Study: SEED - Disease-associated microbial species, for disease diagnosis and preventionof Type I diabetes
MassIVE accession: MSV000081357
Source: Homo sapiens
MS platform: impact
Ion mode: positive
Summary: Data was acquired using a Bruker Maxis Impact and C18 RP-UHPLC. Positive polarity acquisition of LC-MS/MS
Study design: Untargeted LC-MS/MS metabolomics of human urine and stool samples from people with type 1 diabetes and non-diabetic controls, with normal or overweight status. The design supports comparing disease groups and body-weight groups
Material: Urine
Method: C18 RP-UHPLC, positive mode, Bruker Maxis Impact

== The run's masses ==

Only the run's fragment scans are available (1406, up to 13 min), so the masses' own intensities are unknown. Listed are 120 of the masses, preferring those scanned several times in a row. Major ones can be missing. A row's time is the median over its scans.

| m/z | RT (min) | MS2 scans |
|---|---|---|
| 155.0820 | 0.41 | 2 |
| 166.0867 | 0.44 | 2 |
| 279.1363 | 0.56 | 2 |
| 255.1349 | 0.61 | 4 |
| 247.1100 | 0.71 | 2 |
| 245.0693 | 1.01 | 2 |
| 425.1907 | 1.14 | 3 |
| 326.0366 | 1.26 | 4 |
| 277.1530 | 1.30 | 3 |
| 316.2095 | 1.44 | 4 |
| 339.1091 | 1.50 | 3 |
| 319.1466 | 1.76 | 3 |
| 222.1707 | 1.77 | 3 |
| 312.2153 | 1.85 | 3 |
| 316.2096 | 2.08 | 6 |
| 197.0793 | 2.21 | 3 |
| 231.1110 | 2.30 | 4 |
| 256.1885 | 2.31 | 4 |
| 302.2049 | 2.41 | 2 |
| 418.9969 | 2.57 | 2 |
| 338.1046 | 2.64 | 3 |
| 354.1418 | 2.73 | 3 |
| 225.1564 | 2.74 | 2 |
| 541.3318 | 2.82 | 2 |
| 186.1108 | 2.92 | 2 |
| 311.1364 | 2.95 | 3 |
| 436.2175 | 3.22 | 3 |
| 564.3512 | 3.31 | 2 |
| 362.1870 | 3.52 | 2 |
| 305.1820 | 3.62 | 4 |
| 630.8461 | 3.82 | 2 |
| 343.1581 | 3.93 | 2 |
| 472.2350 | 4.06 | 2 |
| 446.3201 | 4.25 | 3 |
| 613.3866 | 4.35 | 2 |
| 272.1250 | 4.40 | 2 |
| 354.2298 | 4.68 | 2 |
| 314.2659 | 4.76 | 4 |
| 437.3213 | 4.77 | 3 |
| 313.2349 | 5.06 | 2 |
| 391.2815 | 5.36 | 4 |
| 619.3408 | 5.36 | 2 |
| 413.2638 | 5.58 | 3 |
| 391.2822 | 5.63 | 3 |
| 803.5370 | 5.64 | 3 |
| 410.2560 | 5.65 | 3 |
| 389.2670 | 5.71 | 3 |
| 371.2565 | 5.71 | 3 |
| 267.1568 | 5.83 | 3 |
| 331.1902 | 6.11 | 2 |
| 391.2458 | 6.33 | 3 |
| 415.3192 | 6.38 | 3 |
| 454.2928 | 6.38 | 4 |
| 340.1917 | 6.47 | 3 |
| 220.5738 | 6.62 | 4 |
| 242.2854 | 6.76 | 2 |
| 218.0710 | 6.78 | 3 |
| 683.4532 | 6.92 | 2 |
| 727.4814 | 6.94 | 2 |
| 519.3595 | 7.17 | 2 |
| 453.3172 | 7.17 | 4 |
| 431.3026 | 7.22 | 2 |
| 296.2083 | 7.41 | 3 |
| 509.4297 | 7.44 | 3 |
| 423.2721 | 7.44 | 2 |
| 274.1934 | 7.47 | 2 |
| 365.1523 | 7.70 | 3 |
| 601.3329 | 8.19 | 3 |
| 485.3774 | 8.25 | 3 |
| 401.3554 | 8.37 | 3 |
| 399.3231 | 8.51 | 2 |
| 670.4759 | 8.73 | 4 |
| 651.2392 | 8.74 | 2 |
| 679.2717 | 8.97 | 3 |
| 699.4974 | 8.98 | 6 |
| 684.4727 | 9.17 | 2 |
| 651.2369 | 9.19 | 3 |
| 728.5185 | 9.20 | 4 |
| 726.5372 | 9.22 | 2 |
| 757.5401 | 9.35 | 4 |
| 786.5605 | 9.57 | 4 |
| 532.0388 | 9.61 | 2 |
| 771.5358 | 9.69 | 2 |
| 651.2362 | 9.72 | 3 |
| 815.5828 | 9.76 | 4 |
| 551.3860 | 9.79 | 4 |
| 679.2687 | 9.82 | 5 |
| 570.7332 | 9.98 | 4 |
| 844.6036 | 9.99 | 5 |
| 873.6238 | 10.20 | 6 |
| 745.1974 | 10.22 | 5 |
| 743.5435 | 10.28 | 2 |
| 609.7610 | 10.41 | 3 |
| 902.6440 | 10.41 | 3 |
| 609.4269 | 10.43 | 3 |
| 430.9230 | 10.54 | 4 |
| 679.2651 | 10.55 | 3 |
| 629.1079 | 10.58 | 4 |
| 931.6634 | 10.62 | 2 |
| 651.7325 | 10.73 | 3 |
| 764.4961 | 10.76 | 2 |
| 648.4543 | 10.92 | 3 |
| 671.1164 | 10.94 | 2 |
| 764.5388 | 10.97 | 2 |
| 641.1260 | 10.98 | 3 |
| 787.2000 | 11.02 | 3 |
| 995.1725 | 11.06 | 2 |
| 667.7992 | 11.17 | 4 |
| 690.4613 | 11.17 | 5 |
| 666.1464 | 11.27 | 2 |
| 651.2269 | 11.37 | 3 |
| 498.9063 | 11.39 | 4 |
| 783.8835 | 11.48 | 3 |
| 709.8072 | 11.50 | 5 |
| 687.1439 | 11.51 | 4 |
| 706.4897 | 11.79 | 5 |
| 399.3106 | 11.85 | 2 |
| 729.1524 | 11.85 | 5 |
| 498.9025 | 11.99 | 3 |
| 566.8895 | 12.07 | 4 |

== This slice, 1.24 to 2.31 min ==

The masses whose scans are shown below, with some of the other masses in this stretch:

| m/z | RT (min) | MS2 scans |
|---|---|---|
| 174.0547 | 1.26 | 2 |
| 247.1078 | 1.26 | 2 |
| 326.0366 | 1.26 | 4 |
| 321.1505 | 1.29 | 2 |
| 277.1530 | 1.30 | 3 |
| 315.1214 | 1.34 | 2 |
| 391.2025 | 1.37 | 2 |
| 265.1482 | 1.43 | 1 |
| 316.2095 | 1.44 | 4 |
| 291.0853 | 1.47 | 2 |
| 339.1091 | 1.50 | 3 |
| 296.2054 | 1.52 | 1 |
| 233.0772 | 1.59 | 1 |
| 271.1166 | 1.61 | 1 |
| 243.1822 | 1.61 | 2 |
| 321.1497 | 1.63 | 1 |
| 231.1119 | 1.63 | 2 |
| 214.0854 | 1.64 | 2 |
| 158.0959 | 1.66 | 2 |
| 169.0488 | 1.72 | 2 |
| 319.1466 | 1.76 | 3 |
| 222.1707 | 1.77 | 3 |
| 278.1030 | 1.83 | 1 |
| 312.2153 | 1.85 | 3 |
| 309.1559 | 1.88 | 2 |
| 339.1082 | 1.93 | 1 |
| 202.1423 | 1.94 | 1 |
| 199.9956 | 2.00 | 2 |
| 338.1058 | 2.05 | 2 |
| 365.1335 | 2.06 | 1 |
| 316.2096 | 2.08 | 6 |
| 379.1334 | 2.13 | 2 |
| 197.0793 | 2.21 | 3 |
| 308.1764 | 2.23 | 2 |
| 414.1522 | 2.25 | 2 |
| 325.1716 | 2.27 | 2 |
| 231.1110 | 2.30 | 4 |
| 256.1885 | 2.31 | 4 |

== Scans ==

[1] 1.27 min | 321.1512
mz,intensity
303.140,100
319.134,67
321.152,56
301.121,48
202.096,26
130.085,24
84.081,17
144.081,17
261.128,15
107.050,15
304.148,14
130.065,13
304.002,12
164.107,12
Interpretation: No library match. No formula scored well. Neutral losses: H2O to 303.140. By mass alone: 84.081 C5H10N+.

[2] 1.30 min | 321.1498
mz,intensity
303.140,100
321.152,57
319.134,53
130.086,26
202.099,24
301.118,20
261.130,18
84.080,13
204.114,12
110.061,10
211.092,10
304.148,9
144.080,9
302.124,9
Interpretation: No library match. No formula scored well. Neutral losses: H2O to 303.140, C2H4O2 to 261.130. By mass alone: 84.080 C5H10N+.

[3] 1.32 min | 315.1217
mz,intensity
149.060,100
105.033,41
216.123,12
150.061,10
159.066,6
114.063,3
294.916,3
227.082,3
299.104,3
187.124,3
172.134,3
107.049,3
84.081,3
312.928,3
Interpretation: Tentatively Diethylene glycol dibenzoate, O=C(OCCOCCOC(=O)c1ccccc1)c1ccccc1 or a related isomer (C18H18O5, [M+H]+). A better scan would help confirm this.
Ranked candidates for C18H18O5 [M+H]+: 42% Diethylene glycol dibenzoate, O=C(OCCOCCOC(=O)c1ccccc1)c1ccccc1; 58% not listed
Assigned peaks: m/z 105.033 C7H5O+; m/z 149.060 C9H9O2+; m/z 159.066 C7H11O4+

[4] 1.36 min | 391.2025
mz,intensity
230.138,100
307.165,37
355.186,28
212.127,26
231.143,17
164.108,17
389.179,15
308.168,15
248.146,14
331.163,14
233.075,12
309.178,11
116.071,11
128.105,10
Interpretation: Ion C17H31N2O8+, likely [M+H]+ of C17H30N2O8; structure open. Class: Carboxylic acids and derivatives. A better scan would help confirm this.
Ranked candidates for C17H30N2O8 [M+H]+: 14% CC(C)CC(NCC(=O)C(O)C(O)C(O)CO)C(=O)N1CCCC1C(=O)O (in silico); 86% not listed
Assigned peaks: m/z 116.071 C5H10NO2+; m/z 128.105 C7H14NO+; m/z 164.108 C10H14NO+; m/z 212.127 C11H18NO3+; m/z 230.138 C11H20NO4+; m/z 233.075 C8H13N2O6+; m/z 248.146 C11H22NO5+; m/z 307.165 C16H23N2O4+; m/z 309.178 C16H25N2O4+; m/z 355.186 C17H27N2O6+ (loss of 2 H2O)

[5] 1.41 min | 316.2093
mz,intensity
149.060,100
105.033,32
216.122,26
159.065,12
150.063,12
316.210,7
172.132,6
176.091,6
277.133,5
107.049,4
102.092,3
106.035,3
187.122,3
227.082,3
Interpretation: Tentatively COC(=O)CCC(=O)OCCN1C(C)(C)CC(O)CC1(C)C or a related isomer (C16H29NO5, [M+H]+).
Ranked candidates for C16H29NO5 [M+H]+: 41% COC(=O)CCC(=O)OCCN1C(C)(C)CC(O)CC1(C)C; 7% C=C(CC(=O)OC)OOCCN1C(C)(C)CC(O)CC1(C)C; 5% COC(=O)CCC(=O)OCCN1C(C)(C)CCC(O)C1(C)C; 47% not listed
Assigned peaks: m/z 105.033 C7H5O+; m/z 149.060 C9H9O2+; m/z 159.065 C7H11O4+; m/z 172.132 C9H18NO2+; m/z 176.091 C7H14NO4+; m/z 216.122 C10H18NO4+; m/z 316.210 C16H30NO5+ (precursor)

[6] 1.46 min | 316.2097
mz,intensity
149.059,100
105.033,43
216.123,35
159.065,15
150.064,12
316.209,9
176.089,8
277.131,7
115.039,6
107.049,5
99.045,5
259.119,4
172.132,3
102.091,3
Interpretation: Tentatively COC(=O)CCC(=O)OCCN1C(C)(C)CC(O)CC1(C)C or a related isomer (C16H29NO5, [M+H]+).
Ranked candidates for C16H29NO5 [M+H]+: 41% COC(=O)CCC(=O)OCCN1C(C)(C)CC(O)CC1(C)C; 7% C=C(CC(=O)OC)OOCCN1C(C)(C)CC(O)CC1(C)C; 5% COC(=O)CCC(=O)OCCN1C(C)(C)CCC(O)C1(C)C; 47% not listed
Assigned peaks: m/z 99.045 C5H7O2+; m/z 105.033 C7H5O+; m/z 107.049 C7H7O+; m/z 115.039 C5H7O3+; m/z 149.059 C9H9O2+; m/z 159.065 C7H11O4+; m/z 176.089 C7H14NO4+; m/z 216.123 C10H18NO4+; m/z 316.209 C16H30NO5+ (precursor)

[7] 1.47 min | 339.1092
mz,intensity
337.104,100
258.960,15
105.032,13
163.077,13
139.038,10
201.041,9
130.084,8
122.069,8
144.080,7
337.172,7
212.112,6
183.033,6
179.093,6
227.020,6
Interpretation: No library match. No formula scored well. Neutral losses: C6H8O6 to 163.077.

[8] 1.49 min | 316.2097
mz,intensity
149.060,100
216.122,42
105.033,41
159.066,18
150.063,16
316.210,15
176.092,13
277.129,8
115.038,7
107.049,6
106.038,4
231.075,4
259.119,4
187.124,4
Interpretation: Tentatively COC(=O)CCC(=O)OCCN1C(C)(C)CC(O)CC1(C)C or a related isomer (C16H29NO5, [M+H]+).
Ranked candidates for C16H29NO5 [M+H]+: 41% COC(=O)CCC(=O)OCCN1C(C)(C)CC(O)CC1(C)C; 7% C=C(CC(=O)OC)OOCCN1C(C)(C)CC(O)CC1(C)C; 5% COC(=O)CCC(=O)OCCN1C(C)(C)CCC(O)C1(C)C; 47% not listed
Assigned peaks: m/z 105.033 C7H5O+; m/z 107.049 C7H7O+; m/z 115.038 C5H7O3+; m/z 149.060 C9H9O2+; m/z 159.066 C7H11O4+; m/z 176.092 C7H14NO4+; m/z 216.122 C10H18NO4+; m/z 316.210 C16H30NO5+ (precursor)

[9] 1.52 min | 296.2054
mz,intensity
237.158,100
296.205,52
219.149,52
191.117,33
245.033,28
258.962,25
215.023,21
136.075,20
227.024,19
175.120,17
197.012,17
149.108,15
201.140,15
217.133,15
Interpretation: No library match. No formula scored well.

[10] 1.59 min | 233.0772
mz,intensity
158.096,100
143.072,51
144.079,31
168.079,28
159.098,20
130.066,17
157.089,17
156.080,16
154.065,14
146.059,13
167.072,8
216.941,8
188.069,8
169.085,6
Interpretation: Tentative composition C11H14NaO4+. Another ion of the same compound would help confirm this. Some main peaks are unassigned, so the spectrum may be mixed.

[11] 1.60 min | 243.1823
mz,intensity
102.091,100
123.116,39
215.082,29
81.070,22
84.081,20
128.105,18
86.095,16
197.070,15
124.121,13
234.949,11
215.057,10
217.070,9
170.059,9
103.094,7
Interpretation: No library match. No formula scored well. By mass alone: 86.095 C5H12N+, 84.081 C5H10N+, 81.070 C6H9+.

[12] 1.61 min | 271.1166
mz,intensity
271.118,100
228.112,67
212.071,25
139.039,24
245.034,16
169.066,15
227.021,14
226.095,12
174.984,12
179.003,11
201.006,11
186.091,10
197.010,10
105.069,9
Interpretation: Tentative composition C14H15N4O2+. A better scan would help confirm this.
Assigned peaks: m/z 105.069 C8H9+; m/z 169.066 C12H9O+; m/z 186.091 C12H12NO+ (loss of C2H3N3O); m/z 212.071 C13H10NO2+ (loss of CH5N3); m/z 226.095 C13H12N3O+ (loss of CH3NO); m/z 228.112 C13H14N3O+ (loss of HNCO); m/z 271.118 C14H15N4O2+ (precursor)

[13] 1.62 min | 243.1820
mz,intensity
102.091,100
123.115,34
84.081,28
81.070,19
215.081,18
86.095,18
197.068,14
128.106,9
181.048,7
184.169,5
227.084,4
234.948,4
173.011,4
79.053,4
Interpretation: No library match. No formula scored well. By mass alone: 86.095 C5H12N+, 84.081 C5H10N+.

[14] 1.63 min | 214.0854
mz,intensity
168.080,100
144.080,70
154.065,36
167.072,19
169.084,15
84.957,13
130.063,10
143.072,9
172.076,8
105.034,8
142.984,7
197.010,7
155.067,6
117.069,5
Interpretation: Ion C13H12NO2+, likely [M+H]+ of C13H11NO2; structure open.
Ranked candidates for C13H11NO2 [M+H]+: 5% 5-(1H-indol-3-yl)penta-2,4-dienoic acid, O=C(O)C=CC=Cc1c[nH]c2ccccc12; 5% 2-(3H-pyrrolo[1,2-a]indol-3-yl)acetic acid, O=C(O)CC1C=Cn2c1cc1ccccc12; 90% not listed
Assigned peaks: m/z 105.034 C7H5O+; m/z 117.069 C9H9+ (loss of C4H3NO2); m/z 144.080 C10H10N+ (loss of C3H2O2); m/z 154.065 C11H8N+ (loss of C2H4O2); m/z 168.080 C12H10N+ (loss of CH2O2); m/z 172.076 C11H10NO+ (loss of C2H2O)

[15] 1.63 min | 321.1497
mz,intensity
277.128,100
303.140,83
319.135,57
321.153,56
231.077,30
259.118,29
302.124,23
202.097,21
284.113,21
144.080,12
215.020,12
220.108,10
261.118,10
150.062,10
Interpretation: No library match. No formula scored well. Neutral losses: H2O to 303.140.

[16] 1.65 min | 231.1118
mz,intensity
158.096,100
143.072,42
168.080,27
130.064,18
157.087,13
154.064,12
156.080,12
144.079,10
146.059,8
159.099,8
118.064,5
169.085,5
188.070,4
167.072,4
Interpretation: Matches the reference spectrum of Tetrahydroharman-3-carboxylic acid. Formula C13H14N2O2, ion [M+H]+, structure CC1NC(C(=O)O)Cc2c1[nH]c1ccccc21.
Assigned peaks: m/z 118.064 C8H8N+; m/z 130.064 C9H8N+ indolylmethyl (quinolinium); m/z 144.079 C10H10N+ (loss of C3H5NO2); m/z 146.059 C9H8NO+ (loss of C4H7NO); m/z 154.064 C11H8N+ (loss of C2H7NO2); m/z 156.080 C11H10N+ (loss of C2H5NO2); m/z 158.096 C11H12N+ (loss of C2H3NO2); m/z 168.080 C12H10N+ (loss of CH5NO2); m/z 188.070 C11H10NO2+ (loss of C2H5N)

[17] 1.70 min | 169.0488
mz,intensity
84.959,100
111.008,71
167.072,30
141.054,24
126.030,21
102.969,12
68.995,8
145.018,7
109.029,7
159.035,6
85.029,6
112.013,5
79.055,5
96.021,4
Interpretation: Ion formula C8H9O4+; adduct and structure open. Some main peaks are unassigned, so the spectrum may be mixed.

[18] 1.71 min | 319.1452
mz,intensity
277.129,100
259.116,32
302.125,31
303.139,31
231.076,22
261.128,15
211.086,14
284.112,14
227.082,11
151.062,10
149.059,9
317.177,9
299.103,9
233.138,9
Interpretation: Likely metal adduct ion.

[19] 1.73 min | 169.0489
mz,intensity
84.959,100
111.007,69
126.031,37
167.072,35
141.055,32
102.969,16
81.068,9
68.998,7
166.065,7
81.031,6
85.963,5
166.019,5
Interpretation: Ion formula C8H9O4+; adduct and structure open.

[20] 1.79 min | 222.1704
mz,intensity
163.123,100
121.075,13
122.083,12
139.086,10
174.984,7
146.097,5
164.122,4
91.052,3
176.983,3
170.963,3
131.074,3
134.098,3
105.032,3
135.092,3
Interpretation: Tentative composition C11H20N5+.
Assigned peaks: m/z 121.075 C7H9N2+; m/z 163.123 C10H15N2+ (loss of CH5N3)

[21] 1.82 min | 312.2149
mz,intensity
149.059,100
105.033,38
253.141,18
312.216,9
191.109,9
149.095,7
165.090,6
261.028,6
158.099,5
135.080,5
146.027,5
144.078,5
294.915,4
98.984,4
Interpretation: Tentative composition C17H30NO4+.
Assigned peaks: m/z 105.033 C7H5O+; m/z 135.080 C9H11O+; m/z 149.059 C9H9O2+; m/z 149.095 C10H13O+; m/z 165.090 C10H13O2+; m/z 253.141 C14H21O4+ (loss of C3H9N); m/z 312.216 C17H30NO4+ (precursor)

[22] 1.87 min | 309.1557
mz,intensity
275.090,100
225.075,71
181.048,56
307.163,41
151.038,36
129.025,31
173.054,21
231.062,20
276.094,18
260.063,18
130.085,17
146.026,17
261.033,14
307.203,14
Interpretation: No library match. No formula scored well.

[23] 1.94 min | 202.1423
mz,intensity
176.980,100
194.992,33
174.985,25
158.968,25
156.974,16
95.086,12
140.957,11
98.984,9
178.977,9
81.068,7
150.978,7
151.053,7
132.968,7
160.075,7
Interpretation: Tentative composition C10H20NO3+. This spectrum alone may not be enough to confirm it. Some main peaks are unassigned, so the spectrum may be mixed.

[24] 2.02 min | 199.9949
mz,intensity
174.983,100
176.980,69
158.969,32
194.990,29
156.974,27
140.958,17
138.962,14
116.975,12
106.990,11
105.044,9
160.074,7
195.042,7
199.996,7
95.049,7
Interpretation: Likely inorganic or metal-containing ion.

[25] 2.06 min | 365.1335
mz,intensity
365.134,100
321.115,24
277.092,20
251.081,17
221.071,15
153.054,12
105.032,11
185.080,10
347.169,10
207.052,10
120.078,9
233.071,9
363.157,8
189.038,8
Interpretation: Tentative composition C20H22NaO5+. Another ion of the same compound would help confirm this.

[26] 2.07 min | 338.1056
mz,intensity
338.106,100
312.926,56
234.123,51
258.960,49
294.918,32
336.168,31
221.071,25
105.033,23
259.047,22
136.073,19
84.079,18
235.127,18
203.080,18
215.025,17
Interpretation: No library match. No formula scored well. By mass alone: 84.079 C5H10N+.

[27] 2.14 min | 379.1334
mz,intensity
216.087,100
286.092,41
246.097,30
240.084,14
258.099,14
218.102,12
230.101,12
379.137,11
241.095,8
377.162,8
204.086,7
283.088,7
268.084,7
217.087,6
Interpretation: Ion C15H19N6O6+, likely [M+H]+ of C15H18N6O6; structure open. A better scan would help confirm this.
Ranked candidates for C15H18N6O6 [M+H]+: 18% COC(=O)NC(C(=O)O)C(O)Cc1c(C)nc2n(C)c3nc[nH]c3c(=O)n12 (in silico); 82% not listed
Assigned peaks: m/z 240.084 C11H14NO5+; m/z 268.084 C13H10N5O2+; m/z 286.092 C13H12N5O3+ (loss of C2H7NO3); m/z 379.137 C15H19N6O6+ (precursor)

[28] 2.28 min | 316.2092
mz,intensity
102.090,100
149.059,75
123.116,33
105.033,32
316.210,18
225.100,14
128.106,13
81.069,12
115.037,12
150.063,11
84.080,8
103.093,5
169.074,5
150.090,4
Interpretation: Ion C16H30NO5+, likely [M+H]+ of C16H29NO5; structure open. Class: Fatty Acyls.
Ranked candidates for C16H29NO5 [M+H]+: 21% COC(=O)CCC(=O)OCCN1C(C)(C)CC(O)CC1(C)C; 6% COC(=O)CCC(=O)OC1CC(C)(C)N(CCO)C(C)(C)C1 (in silico); 73% not listed
Assigned peaks: m/z 81.069 C6H9+; m/z 84.080 C5H10N+; m/z 102.090 C5H12NO+; m/z 105.033 C7H5O+; m/z 123.116 C9H15+; m/z 128.106 C7H14NO+; m/z 149.059 C9H9O2+; m/z 150.090 C9H12NO+; m/z 316.210 C16H30NO5+ (precursor)

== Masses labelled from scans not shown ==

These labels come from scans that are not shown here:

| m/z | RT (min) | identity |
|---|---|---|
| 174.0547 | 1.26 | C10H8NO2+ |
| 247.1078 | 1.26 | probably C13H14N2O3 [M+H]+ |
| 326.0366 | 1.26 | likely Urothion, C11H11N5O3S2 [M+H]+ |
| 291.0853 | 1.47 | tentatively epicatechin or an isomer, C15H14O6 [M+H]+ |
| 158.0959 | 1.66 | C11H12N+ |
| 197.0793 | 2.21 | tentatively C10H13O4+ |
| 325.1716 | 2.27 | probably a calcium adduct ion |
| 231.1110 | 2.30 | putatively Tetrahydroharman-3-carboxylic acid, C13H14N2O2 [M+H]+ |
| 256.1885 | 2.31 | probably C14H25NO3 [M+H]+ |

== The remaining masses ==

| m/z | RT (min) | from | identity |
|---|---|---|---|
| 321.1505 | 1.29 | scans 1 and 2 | unknown |
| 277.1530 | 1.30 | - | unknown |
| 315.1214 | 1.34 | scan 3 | tentatively Diethylene glycol dibenzoate or an isomer, C18H18O5 [M+H]+, usually a lab contaminant |
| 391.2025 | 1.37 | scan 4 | probably C17H30N2O8 [M+H]+ |
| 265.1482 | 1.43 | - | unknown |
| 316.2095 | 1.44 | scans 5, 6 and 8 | tentatively COC(=O)CCC(=O)OCCN1C(C)(C)CC(O)CC1(C)C or an isomer, C16H29NO5 [M+H]+, usually a lab contaminant |
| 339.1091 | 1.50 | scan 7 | unknown |
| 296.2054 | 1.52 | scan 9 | unknown |
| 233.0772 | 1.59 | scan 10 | tentatively C11H14NaO4+ (the spectrum may be mixed) |
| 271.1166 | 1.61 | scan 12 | tentatively C14H15N4O2+ |
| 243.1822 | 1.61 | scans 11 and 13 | unknown |
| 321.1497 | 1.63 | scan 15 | unknown |
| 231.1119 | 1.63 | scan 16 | putatively Tetrahydroharman-3-carboxylic acid, C13H14N2O2 [M+H]+ |
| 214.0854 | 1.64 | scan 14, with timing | probably [M+H-NH3]+ of the molecule that gives 231.1119 (putatively Tetrahydroharman-3-carboxylic acid) |
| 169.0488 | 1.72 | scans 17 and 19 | probably C8H9O4+ (the spectrum may be mixed) |
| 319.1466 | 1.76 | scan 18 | probably a metal adduct ion |
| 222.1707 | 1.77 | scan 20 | tentatively C11H20N5+ |
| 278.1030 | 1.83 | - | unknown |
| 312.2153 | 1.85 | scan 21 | tentatively C17H30NO4+ |
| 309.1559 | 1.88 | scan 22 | unknown |
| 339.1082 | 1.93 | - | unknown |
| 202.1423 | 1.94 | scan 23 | tentatively C10H20NO3+ (the spectrum may be mixed) |
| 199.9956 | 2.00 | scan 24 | probably an inorganic or metal-containing ion |
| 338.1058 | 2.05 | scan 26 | unknown |
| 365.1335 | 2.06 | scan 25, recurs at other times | tentatively C20H22NaO5+ (perhaps background, or a peak's tail) |
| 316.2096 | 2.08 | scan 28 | probably C16H29NO5 [M+H]+ |
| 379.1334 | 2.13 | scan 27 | probably C15H18N6O6 [M+H]+ |
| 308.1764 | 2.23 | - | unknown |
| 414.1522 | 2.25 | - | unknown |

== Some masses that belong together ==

- At 1.63 min, 2 masses probably come from one molecule, putatively Tetrahydroharman-3-carboxylic acid (C13H14N2O2): 231.1119 [M+H]+ and 214.0854 [M+H-NH3]+.